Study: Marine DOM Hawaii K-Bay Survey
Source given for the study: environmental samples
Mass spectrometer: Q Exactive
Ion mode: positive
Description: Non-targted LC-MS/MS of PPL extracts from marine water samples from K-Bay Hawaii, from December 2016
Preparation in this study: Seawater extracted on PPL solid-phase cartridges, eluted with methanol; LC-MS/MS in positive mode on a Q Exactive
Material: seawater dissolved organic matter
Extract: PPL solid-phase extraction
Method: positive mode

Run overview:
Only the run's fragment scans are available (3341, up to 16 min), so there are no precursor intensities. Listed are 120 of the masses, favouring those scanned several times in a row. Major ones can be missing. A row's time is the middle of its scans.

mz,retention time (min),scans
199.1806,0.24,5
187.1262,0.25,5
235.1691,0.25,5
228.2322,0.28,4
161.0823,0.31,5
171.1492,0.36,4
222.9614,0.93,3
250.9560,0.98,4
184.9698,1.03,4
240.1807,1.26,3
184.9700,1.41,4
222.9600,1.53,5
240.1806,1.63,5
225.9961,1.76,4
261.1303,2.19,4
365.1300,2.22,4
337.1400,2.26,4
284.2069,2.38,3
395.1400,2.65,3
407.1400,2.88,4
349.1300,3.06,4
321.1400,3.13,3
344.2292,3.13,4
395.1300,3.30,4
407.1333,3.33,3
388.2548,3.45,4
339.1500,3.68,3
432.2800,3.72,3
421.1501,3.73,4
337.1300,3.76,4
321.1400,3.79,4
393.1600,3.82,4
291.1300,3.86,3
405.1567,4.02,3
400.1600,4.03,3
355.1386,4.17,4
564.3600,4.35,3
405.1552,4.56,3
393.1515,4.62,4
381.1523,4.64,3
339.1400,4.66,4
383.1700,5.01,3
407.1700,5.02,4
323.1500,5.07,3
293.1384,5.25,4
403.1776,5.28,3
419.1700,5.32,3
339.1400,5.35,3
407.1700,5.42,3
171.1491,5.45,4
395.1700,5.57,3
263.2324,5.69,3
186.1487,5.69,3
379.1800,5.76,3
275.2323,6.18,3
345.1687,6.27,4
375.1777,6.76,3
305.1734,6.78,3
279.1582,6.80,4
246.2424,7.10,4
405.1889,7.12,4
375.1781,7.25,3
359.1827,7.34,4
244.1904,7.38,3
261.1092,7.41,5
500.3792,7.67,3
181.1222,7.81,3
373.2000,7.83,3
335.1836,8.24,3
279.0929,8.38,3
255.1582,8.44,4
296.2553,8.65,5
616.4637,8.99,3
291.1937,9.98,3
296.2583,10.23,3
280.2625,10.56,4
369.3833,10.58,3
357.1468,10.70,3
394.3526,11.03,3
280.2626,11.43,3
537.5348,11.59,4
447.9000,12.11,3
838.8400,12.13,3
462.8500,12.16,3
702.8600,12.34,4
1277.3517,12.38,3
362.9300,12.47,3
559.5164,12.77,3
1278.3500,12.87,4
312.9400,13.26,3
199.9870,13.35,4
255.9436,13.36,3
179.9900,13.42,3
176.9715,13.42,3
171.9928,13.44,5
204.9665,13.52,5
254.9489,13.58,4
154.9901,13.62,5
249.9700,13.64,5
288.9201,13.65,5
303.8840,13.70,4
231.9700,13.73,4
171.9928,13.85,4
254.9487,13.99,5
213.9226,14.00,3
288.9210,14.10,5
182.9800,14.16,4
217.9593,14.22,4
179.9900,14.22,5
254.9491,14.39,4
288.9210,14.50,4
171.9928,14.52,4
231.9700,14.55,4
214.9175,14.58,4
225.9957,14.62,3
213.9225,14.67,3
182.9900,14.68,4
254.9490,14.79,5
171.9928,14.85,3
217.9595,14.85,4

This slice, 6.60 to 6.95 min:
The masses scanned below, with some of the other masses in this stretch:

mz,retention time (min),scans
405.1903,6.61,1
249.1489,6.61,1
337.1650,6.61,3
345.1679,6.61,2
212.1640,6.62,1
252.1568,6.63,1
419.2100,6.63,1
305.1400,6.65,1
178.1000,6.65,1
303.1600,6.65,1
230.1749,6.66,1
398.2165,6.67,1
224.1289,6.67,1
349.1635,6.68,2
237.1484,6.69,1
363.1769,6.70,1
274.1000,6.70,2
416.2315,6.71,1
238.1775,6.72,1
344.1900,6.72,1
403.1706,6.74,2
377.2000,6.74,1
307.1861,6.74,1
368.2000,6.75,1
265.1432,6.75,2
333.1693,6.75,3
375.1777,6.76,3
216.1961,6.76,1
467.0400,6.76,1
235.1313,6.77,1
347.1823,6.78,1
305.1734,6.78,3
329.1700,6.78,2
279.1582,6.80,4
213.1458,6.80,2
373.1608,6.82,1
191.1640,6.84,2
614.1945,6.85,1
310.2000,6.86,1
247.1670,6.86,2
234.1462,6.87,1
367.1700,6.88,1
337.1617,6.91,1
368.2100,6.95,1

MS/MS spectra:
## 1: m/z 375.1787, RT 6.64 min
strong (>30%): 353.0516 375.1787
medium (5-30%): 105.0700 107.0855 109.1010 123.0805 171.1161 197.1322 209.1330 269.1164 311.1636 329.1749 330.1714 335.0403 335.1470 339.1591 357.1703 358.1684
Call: Composition C21H27O6+; not identified further. This scan alone may not settle the call. Confidence 0.93.
Assigned peaks: 105.0700 C8H9+; 107.0855 C8H11+; 109.1010 C8H13+; 123.0805 C8H11O+; 171.1161 C13H15+; 197.1322 C15H17+ (C6H10O6 lost); 209.1330 C16H17+ (C5H10O6 lost); 269.1164 C17H17O3+ (C4H10O3 lost); 311.1636 C20H23O3+ (CH2O2 + H2O lost); 329.1749 C20H25O4+ (CH2O2 lost); 335.1470 C18H23O6+ (C3H4 lost); 339.1591 C21H23O4+ (2 H2O lost); 357.1703 C21H25O5+ (H2O lost); 375.1787 C21H27O6+ (precursor)

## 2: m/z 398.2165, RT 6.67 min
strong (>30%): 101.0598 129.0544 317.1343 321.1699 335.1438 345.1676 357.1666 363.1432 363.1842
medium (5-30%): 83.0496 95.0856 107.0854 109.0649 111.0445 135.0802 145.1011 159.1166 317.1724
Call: Tentative composition C20H32NO7+. Confidence 0.83.
Assigned peaks: 83.0496 C5H7O+; 95.0856 C7H11+; 101.0598 C5H9O2+; 107.0854 C8H11+; 109.0649 C7H9O+; 111.0445 C6H7O2+; 129.0544 C6H9O3+; 135.0802 C9H11O+; 145.1011 C11H13+; 159.1166 C12H15+; 321.1699 C18H25O5+ (C2H7NO2 lost); 345.1676 C20H25O5+ (2 H2O + NH3 lost)

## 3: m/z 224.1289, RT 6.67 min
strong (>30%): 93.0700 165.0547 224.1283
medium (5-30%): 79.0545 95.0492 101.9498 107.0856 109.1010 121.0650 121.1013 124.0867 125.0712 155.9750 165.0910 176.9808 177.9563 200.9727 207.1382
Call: Tentative composition C12H18NO3+. Confidence 0.63.
Assigned peaks: 79.0545 C6H7+ (C6H11NO3 lost); 93.0700 C7H9+ (C5H9NO3 lost); 95.0492 C6H7O+ (C6H11NO2 lost); 107.0856 C8H11+ (C4H7NO3 lost); 109.1010 C8H13+ (C4H5NO3 lost); 121.0650 C8H9O+ (C4H9NO2 lost); 121.1013 C9H13+ (C3H5NO3 lost); 165.0547 C9H9O3+ (C3H9N lost); 165.0910 C10H13O2+ (C2H5NO lost); 224.1283 C12H18NO3+ (precursor)

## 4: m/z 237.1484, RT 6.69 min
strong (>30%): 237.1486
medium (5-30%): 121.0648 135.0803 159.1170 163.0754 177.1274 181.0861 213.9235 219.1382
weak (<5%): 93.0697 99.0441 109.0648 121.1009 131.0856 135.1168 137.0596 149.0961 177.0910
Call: Composition C14H21O3+; not identified further. Confidence 1.00.
Assigned peaks: 93.0697 C7H9+ (C7H12O3 lost); 99.0441 C5H7O2+ (C9H14O lost); 109.0648 C7H9O+ (C7H12O2 lost); 121.0648 C8H9O+ (C6H12O2 lost); 121.1009 C9H13+ (C5H8O3 lost); 131.0856 C10H11+ (C4H10O3 lost); 135.0803 C9H11O+ (C5H10O2 lost); 135.1168 C10H15+ (C4H6O3 lost); 137.0596 C8H9O2+ (C6H12O lost); 149.0961 C10H13O+ (C4H8O2 lost); 159.1170 C12H15+ (C2H6O3 lost); 163.0754 C10H11O2+ (C4H10O lost); 177.0910 C11H13O2+ (C3H8O lost); 177.1274 C12H17O+ (C2H4O2 lost); 181.0861 C10H13O3+ (C4H8 lost); 219.1382 C14H19O2+ (H2O lost); 237.1486 C14H21O3+ (precursor)

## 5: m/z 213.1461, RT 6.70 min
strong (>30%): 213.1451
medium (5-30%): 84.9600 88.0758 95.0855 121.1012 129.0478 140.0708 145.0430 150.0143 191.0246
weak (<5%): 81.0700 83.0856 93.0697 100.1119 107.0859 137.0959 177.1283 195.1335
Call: Composition C10H22NaO3+; not identified further. Another ion of the same compound would help confirm this.

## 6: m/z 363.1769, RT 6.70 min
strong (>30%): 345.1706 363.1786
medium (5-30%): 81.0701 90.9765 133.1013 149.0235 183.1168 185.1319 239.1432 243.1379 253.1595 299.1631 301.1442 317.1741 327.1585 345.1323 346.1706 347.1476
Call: Tentative composition C18H28NaO6+. Confidence 0.83.
Assigned peaks: 81.0701 C6H9+; 133.1013 C10H13+; 149.0235 C8H5O3+; 183.1168 C14H15+; 185.1319 C14H17+; 239.1432 C17H19O+; 243.1379 C16H19O2+; 299.1631 C17H24NaO3+ (CH2O2 + H2O lost); 317.1741 C17H26NaO4+ (CH2O2 lost); 347.1476 C17H24NaO6+ (CH4 lost); 363.1786 C18H28NaO6+ (precursor)

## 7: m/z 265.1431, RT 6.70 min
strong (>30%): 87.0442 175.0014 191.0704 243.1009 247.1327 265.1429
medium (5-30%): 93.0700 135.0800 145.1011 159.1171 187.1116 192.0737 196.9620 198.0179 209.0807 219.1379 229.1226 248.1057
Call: C15H21O4+; most likely C15H20O4 as [M+H]+. No structure assigned. Confidence 0.88.
Assigned peaks: 87.0442 C4H7O2+ (C11H14O2 lost); 93.0700 C7H9+ (C8H12O4 lost); 135.0800 C9H11O+ (C6H10O3 lost); 145.1011 C11H13+ (C4H8O4 lost); 159.1171 C12H15+ (C3H6O4 lost); 187.1116 C13H15O+ (C2H6O3 lost); 191.0704 C11H11O3+ (C4H10O lost); 209.0807 C11H13O4+ (C4H8 lost); 219.1379 C14H19O2+ (CH2O2 lost); 229.1226 C15H17O2+ (2 H2O lost); 247.1327 C15H19O3+ (H2O lost); 265.1429 C15H21O4+ (precursor)

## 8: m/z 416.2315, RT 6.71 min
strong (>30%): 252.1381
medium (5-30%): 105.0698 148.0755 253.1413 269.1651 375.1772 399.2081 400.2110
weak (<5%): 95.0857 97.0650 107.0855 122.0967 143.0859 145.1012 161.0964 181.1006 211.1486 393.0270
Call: [M+H]+ of C26H29N3O2; a weak lead is Molleurea A, O=C(NCCc1ccccc1)NCCc1ccccc1C(=O)NCCc1ccccc1 or something close to it. This scan alone may not settle the call. Confidence 0.50.
Assigned peaks: 105.0698 C8H9+; 148.0755 C9H10NO+; 252.1381 C17H18NO+ (C9H12N2O lost); 269.1651 C17H21N2O+ (C9H9NO lost); 399.2081 C26H27N2O2+ (NH3 lost)
Structure candidates for C26H29N3O2 [M+H]+, most likely first: 0.38 Molleurea A, O=C(NCCc1ccccc1)NCCc1ccccc1C(=O)NCCc1ccccc1; 0.03 NCCc1ccccc1C(=O)NCCc1ccccc1C(=O)NCCc1ccccc1 (in silico); 0.59 other

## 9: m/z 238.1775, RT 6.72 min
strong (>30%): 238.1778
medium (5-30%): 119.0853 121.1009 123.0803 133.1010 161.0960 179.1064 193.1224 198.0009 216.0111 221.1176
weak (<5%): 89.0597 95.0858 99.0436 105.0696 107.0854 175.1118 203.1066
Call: Tentative composition C12H25NNaO2+. This scan alone may not settle the call.

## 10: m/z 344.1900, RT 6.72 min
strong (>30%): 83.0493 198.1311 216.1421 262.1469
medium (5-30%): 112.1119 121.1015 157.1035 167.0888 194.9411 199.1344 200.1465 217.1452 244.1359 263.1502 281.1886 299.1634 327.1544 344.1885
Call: C17H30NO4S+; most likely C17H29NO4S as [M+H]+. No structure assigned. Confidence 0.83.
Assigned peaks: 83.0493 C5H7O+; 112.1119 C7H14N+; 121.1015 C9H13+; 167.0888 C10H15S+ (C7H15NO4 lost); 198.1311 C11H20NS+ (C6H10O4 lost); 200.1465 C11H22NS+ (C6H8O4 lost); 216.1421 C11H22NOS+ (C6H8O3 lost); 244.1359 C12H22NO2S+ (C5H8O2 lost); 262.1469 C12H24NO3S+ (C5H6O lost); 344.1885 C17H30NO4S+ (precursor)

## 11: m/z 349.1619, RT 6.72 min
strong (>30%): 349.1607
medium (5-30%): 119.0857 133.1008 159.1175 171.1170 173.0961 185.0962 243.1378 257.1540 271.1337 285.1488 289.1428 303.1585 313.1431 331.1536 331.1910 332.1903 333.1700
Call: Losses from the precursor: CH2O2 to 303.1585, C2H4O2 to 289.1428. Tentative formulas, best first: C19H25O6+ 0.63. If right, neutral C19H24O6, [M+H]+. Under C19H25O6+: assigned ions: 331.1536 C19H23O5+, 313.1431 C19H21O4+, 303.1585 C18H23O4+, 289.1428 C17H21O4+, 285.1488 C18H21O3+, 271.1337 C17H19O3+, 257.1540 C17H21O2+, 243.1378 C16H19O2+, 185.0962 C13H13O+, 173.0961 C12H13O+, 171.1170 C13H15+, 159.1175 C12H15+, 133.1008 C10H13+, 119.0857 C9H11+.

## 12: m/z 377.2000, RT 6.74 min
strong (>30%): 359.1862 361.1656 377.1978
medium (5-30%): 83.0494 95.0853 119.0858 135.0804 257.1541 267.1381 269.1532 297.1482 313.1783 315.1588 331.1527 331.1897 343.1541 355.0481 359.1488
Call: Small ions: 119.0858 C9H11+, 95.0853 C7H11+.

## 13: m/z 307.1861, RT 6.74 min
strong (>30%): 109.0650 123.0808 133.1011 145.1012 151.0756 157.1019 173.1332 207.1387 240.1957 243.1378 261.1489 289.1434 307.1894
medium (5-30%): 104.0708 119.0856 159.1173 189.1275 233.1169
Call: Small ions: 173.1332 C13H17+, 159.1173 C12H15+, 157.1019 C12H13+, 119.0856 C9H11+, 104.0708 C4H10NO2+.

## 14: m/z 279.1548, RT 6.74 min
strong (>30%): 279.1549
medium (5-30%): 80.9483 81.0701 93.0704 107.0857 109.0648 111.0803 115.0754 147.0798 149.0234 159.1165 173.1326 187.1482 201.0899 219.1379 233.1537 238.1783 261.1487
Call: Small ions: 93.0704 C7H9+, 81.0701 C6H9+.

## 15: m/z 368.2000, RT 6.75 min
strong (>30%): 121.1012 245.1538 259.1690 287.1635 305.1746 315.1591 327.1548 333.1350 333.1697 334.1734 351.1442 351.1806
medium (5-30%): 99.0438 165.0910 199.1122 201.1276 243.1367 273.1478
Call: Small ions: 121.1012 C9H13+.

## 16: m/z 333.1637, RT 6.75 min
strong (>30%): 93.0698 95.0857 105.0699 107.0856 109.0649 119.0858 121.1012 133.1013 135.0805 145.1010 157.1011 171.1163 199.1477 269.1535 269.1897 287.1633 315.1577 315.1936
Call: Small ions: 171.1163 C13H15+, 157.1011 C12H13+, 145.1010 C11H13+, 133.1013 C10H13+, 121.1012 C9H13+, 119.0858 C9H11+, 107.0856 C8H11+, 105.0699 C8H9+, 95.0857 C7H11+, 93.0698 C7H9+.

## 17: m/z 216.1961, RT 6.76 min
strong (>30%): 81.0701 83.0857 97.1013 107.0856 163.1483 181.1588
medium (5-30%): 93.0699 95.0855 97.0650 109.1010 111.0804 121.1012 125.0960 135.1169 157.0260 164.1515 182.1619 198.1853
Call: Composition C12H26NO2+; not identified further. Confidence 1.00.
Assigned peaks: 81.0701 C6H9+; 83.0857 C6H11+ (C6H15NO2 lost); 93.0699 C7H9+; 95.0855 C7H11+; 97.0650 C6H9O+; 97.1013 C7H13+ (C5H13NO2 lost); 107.0856 C8H11+; 109.1010 C8H13+; 111.0804 C7H11O+; 121.1012 C9H13+; 135.1169 C10H15+; 163.1483 C12H19+ (2 H2O + NH3 lost); 181.1588 C12H21O+ (H2O + NH3 lost); 198.1853 C12H24NO+ (H2O lost)

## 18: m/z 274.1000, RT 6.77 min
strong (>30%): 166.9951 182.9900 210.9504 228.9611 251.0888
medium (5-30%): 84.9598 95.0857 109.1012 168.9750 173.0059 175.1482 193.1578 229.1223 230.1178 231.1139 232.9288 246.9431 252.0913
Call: Small ions: 109.1012 C8H13+, 95.0857 C7H11+.

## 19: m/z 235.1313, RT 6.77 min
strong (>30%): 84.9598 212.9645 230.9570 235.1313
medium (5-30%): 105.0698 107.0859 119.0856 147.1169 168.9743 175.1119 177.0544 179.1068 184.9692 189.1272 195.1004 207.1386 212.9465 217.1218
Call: C14H19O3+; most likely C14H18O3 as [M+H]+. No structure assigned.

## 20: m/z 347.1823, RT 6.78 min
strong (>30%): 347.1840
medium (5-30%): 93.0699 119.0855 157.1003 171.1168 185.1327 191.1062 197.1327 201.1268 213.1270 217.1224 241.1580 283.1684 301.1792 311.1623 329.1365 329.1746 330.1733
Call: Tentative composition C18H28NaO5+. Confidence 0.63.
Assigned peaks: 93.0699 C7H9+; 119.0855 C9H11+; 157.1003 C12H13+; 171.1168 C13H15+; 185.1327 C14H17+; 191.1062 C12H15O2+ (C6H13NaO3 lost); 197.1327 C15H17+; 201.1268 C14H17O+; 213.1270 C15H17O+; 217.1224 C14H17O2+; 283.1684 C17H24NaO2+ (CH2O2 + H2O lost); 301.1792 C17H26NaO3+ (CH2O2 lost); 329.1746 C18H26NaO4+ (H2O lost); 347.1840 C18H28NaO5+ (precursor)

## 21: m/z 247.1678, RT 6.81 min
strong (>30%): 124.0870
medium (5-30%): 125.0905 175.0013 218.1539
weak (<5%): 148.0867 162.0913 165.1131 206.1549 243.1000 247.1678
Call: Composition C12H19N6+; not identified further. Confidence 0.92.
Assigned peaks: 124.0870 C6H10N3+ (C6H9N3 lost); 247.1678 C12H19N6+ (precursor)

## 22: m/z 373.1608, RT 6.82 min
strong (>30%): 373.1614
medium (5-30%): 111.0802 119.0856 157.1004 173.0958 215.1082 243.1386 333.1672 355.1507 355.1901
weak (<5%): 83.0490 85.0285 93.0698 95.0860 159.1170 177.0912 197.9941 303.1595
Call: Tentative composition C19H26NaO6+. Confidence 0.58.
Assigned peaks: 83.0490 C5H7O+; 85.0285 C4H5O2+; 93.0698 C7H9+; 95.0860 C7H11+; 111.0802 C7H11O+; 119.0856 C9H11+; 157.1004 C12H13+; 159.1170 C12H15+; 173.0958 C12H13O+; 177.0912 C11H13O2+ (C8H13NaO4 lost); 215.1082 C14H15O2+ (C5H11NaO4 lost); 243.1386 C16H19O2+ (C3H7NaO4 lost); 303.1595 C18H23O4+ (CH3NaO2 lost); 355.1507 C19H24NaO5+ (H2O lost); 373.1614 C19H26NaO6+ (precursor)

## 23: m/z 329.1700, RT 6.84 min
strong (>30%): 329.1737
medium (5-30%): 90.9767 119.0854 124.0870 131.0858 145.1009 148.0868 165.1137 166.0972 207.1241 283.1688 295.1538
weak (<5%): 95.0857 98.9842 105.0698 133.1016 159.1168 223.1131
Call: Tentative composition C18H26NaO4+. This scan alone may not settle the call. Confidence 0.54.
Assigned peaks: 95.0857 C7H11+; 105.0698 C8H9+; 119.0854 C9H11+; 131.0858 C10H11+ (C8H15NaO4 lost); 133.1016 C10H13+ (C8H13NaO4 lost); 145.1009 C11H13+ (C7H13NaO4 lost); 159.1168 C12H15+ (C6H11NaO4 lost); 223.1131 C16H15O+; 283.1688 C17H24NaO2+ (CH2O2 lost); 329.1737 C18H26NaO4+ (precursor)

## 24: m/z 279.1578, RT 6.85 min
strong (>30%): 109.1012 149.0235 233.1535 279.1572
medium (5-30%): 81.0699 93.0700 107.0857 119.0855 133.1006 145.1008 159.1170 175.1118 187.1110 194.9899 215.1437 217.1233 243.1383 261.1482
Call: Composition C16H23O4+; not identified further. Confidence 0.98.
Assigned peaks: 81.0699 C6H9+ (C10H14O4 lost); 93.0700 C7H9+ (C9H14O4 lost); 107.0857 C8H11+ (C8H12O4 lost); 109.1012 C8H13+ (C8H10O4 lost); 119.0855 C9H11+ (C7H12O4 lost); 133.1006 C10H13+ (C6H10O4 lost); 145.1008 C11H13+ (C5H10O4 lost); 149.0235 C8H5O3+ (C8H18O lost); 159.1170 C12H15+ (C4H8O4 lost); 175.1118 C12H15O+ (C4H8O3 lost); 187.1110 C13H15O+ (C3H8O3 lost); 215.1437 C15H19O+ (CH2O2 + H2O lost); 217.1233 C14H17O2+ (C2H6O2 lost); 233.1535 C15H21O2+ (CH2O2 lost); 243.1383 C16H19O2+ (2 H2O lost); 261.1482 C16H21O3+ (H2O lost); 279.1572 C16H23O4+ (precursor)

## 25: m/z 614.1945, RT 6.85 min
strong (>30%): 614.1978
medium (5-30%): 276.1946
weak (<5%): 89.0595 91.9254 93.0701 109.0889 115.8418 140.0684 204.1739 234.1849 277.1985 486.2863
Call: Small ions: 93.0701 C7H9+, 89.0595 C4H9O2+. Often a marker: 89.0595 (polyethylene glycol unit); isomers are possible.

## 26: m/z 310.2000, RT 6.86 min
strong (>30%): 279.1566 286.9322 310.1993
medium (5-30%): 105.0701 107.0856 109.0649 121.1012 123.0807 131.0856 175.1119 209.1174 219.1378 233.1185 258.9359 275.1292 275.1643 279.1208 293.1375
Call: Losses from the precursor: H2O + NH3 to 275.1643, C3H9NO2 to 219.1378. Small ions: 131.0856 C10H11+, 121.1012 C9H13+, 107.0856 C8H11+, 105.0701 C8H9+.

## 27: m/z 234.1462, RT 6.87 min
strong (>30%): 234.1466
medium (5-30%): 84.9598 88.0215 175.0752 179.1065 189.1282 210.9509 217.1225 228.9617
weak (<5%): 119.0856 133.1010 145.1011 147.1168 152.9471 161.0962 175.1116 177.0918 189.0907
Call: Tentative composition C12H21NNaO2+. Another ion of the same compound would help confirm this.

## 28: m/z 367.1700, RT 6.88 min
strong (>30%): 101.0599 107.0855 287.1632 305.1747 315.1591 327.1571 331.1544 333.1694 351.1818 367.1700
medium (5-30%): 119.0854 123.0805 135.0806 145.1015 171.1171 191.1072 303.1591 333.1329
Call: Small ions: 171.1171 C13H15+, 145.1015 C11H13+, 119.0854 C9H11+, 107.0855 C8H11+.

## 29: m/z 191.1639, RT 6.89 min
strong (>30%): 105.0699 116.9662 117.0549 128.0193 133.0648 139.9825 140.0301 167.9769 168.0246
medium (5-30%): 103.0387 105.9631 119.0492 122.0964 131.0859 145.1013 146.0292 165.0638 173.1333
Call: Tentative composition C10H23O3+. This scan alone may not settle the call. Some main peaks are unassigned, so the spectrum may be mixed.

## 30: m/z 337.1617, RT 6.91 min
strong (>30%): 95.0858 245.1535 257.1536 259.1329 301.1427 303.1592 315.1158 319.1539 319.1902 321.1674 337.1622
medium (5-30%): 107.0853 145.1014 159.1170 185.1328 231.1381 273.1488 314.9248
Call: Tentative composition C16H26NaO6+. Confidence 0.64.
Assigned peaks: 95.0858 C7H11+; 107.0853 C8H11+; 145.1014 C11H13+; 159.1170 C12H15+; 185.1328 C14H17+; 231.1381 C15H19O2+; 245.1535 C16H21O2+; 259.1329 C16H19O3+; 319.1539 C16H24NaO5+ (H2O lost); 337.1622 C16H26NaO6+ (precursor)

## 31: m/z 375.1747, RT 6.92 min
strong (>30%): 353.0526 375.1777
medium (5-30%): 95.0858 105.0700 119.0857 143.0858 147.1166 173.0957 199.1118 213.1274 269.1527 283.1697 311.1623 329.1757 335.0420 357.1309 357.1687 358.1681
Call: Tentative composition C19H28NaO6+. This scan alone may not settle the call. Confidence 0.66.
Assigned peaks: 95.0858 C7H11+; 105.0700 C8H9+; 119.0857 C9H11+; 143.0858 C11H11+; 147.1166 C11H15+; 173.0957 C12H13O+; 199.1118 C14H15O+; 213.1274 C15H17O+; 283.1697 C19H23O2+; 311.1623 C18H24NaO3+ (CH2O2 + H2O lost); 357.1687 C19H26NaO5+ (H2O lost); 375.1777 C19H28NaO6+ (precursor)

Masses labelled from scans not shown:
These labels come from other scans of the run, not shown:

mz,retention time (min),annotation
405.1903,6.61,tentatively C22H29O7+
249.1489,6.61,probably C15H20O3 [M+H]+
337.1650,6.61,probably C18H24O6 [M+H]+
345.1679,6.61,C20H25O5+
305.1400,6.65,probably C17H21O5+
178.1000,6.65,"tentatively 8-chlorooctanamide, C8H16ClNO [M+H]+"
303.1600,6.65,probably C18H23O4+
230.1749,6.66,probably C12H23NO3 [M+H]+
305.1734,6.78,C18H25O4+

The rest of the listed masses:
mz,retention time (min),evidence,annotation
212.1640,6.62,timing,probably [M+H-H2O]+ of the molecule that gives 230.1749 (C12H23NO3)
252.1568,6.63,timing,probably [M+Na]+ of the molecule that gives 230.1749 (C12H23NO3)
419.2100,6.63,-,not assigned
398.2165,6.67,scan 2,tentatively C20H32NO7+
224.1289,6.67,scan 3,tentatively C12H18NO3+
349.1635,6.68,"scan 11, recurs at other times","not assigned (perhaps background, or a peak's tail)"
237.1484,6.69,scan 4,C14H21O3+
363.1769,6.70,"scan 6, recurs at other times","tentatively C18H28NaO6+ (perhaps background, or a peak's tail)"
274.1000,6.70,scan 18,not assigned
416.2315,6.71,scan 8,"tentatively Molleurea A or an isomer, C26H29N3O2 [M+H]+"
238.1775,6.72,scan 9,tentatively C12H25NNaO2+
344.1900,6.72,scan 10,probably C17H29NO4S [M+H]+
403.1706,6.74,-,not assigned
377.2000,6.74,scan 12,not assigned
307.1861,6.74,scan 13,not assigned
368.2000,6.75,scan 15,not assigned
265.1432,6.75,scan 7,probably C15H20O4 [M+H]+
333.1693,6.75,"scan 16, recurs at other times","not assigned (perhaps background, or a peak's tail)"
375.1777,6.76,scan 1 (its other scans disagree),probably C21H27O6+
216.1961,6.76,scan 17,C12H26NO2+
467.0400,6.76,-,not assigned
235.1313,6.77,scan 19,probably C14H18O3 [M+H]+
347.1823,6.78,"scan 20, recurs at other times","tentatively C18H28NaO5+ (perhaps background, or a peak's tail)"
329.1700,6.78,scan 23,tentatively C18H26NaO4+
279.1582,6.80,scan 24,C16H23O4+
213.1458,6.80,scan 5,probably C10H22NaO3+
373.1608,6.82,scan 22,tentatively C19H26NaO6+
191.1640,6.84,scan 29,tentatively C10H23O3+ (the spectrum may be mixed)
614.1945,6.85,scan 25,not assigned
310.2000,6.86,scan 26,not assigned
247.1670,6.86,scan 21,C12H19N6+
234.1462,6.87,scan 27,tentatively C12H21NNaO2+
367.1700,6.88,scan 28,not assigned
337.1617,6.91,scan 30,tentatively C16H26NaO6+
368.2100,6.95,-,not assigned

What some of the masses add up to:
- At 6.66 min, 3 masses probably come from one molecule, C12H23NO3: 230.1749 [M+H]+, 252.1568 [M+Na]+ and 212.1640 [M+H-H2O]+.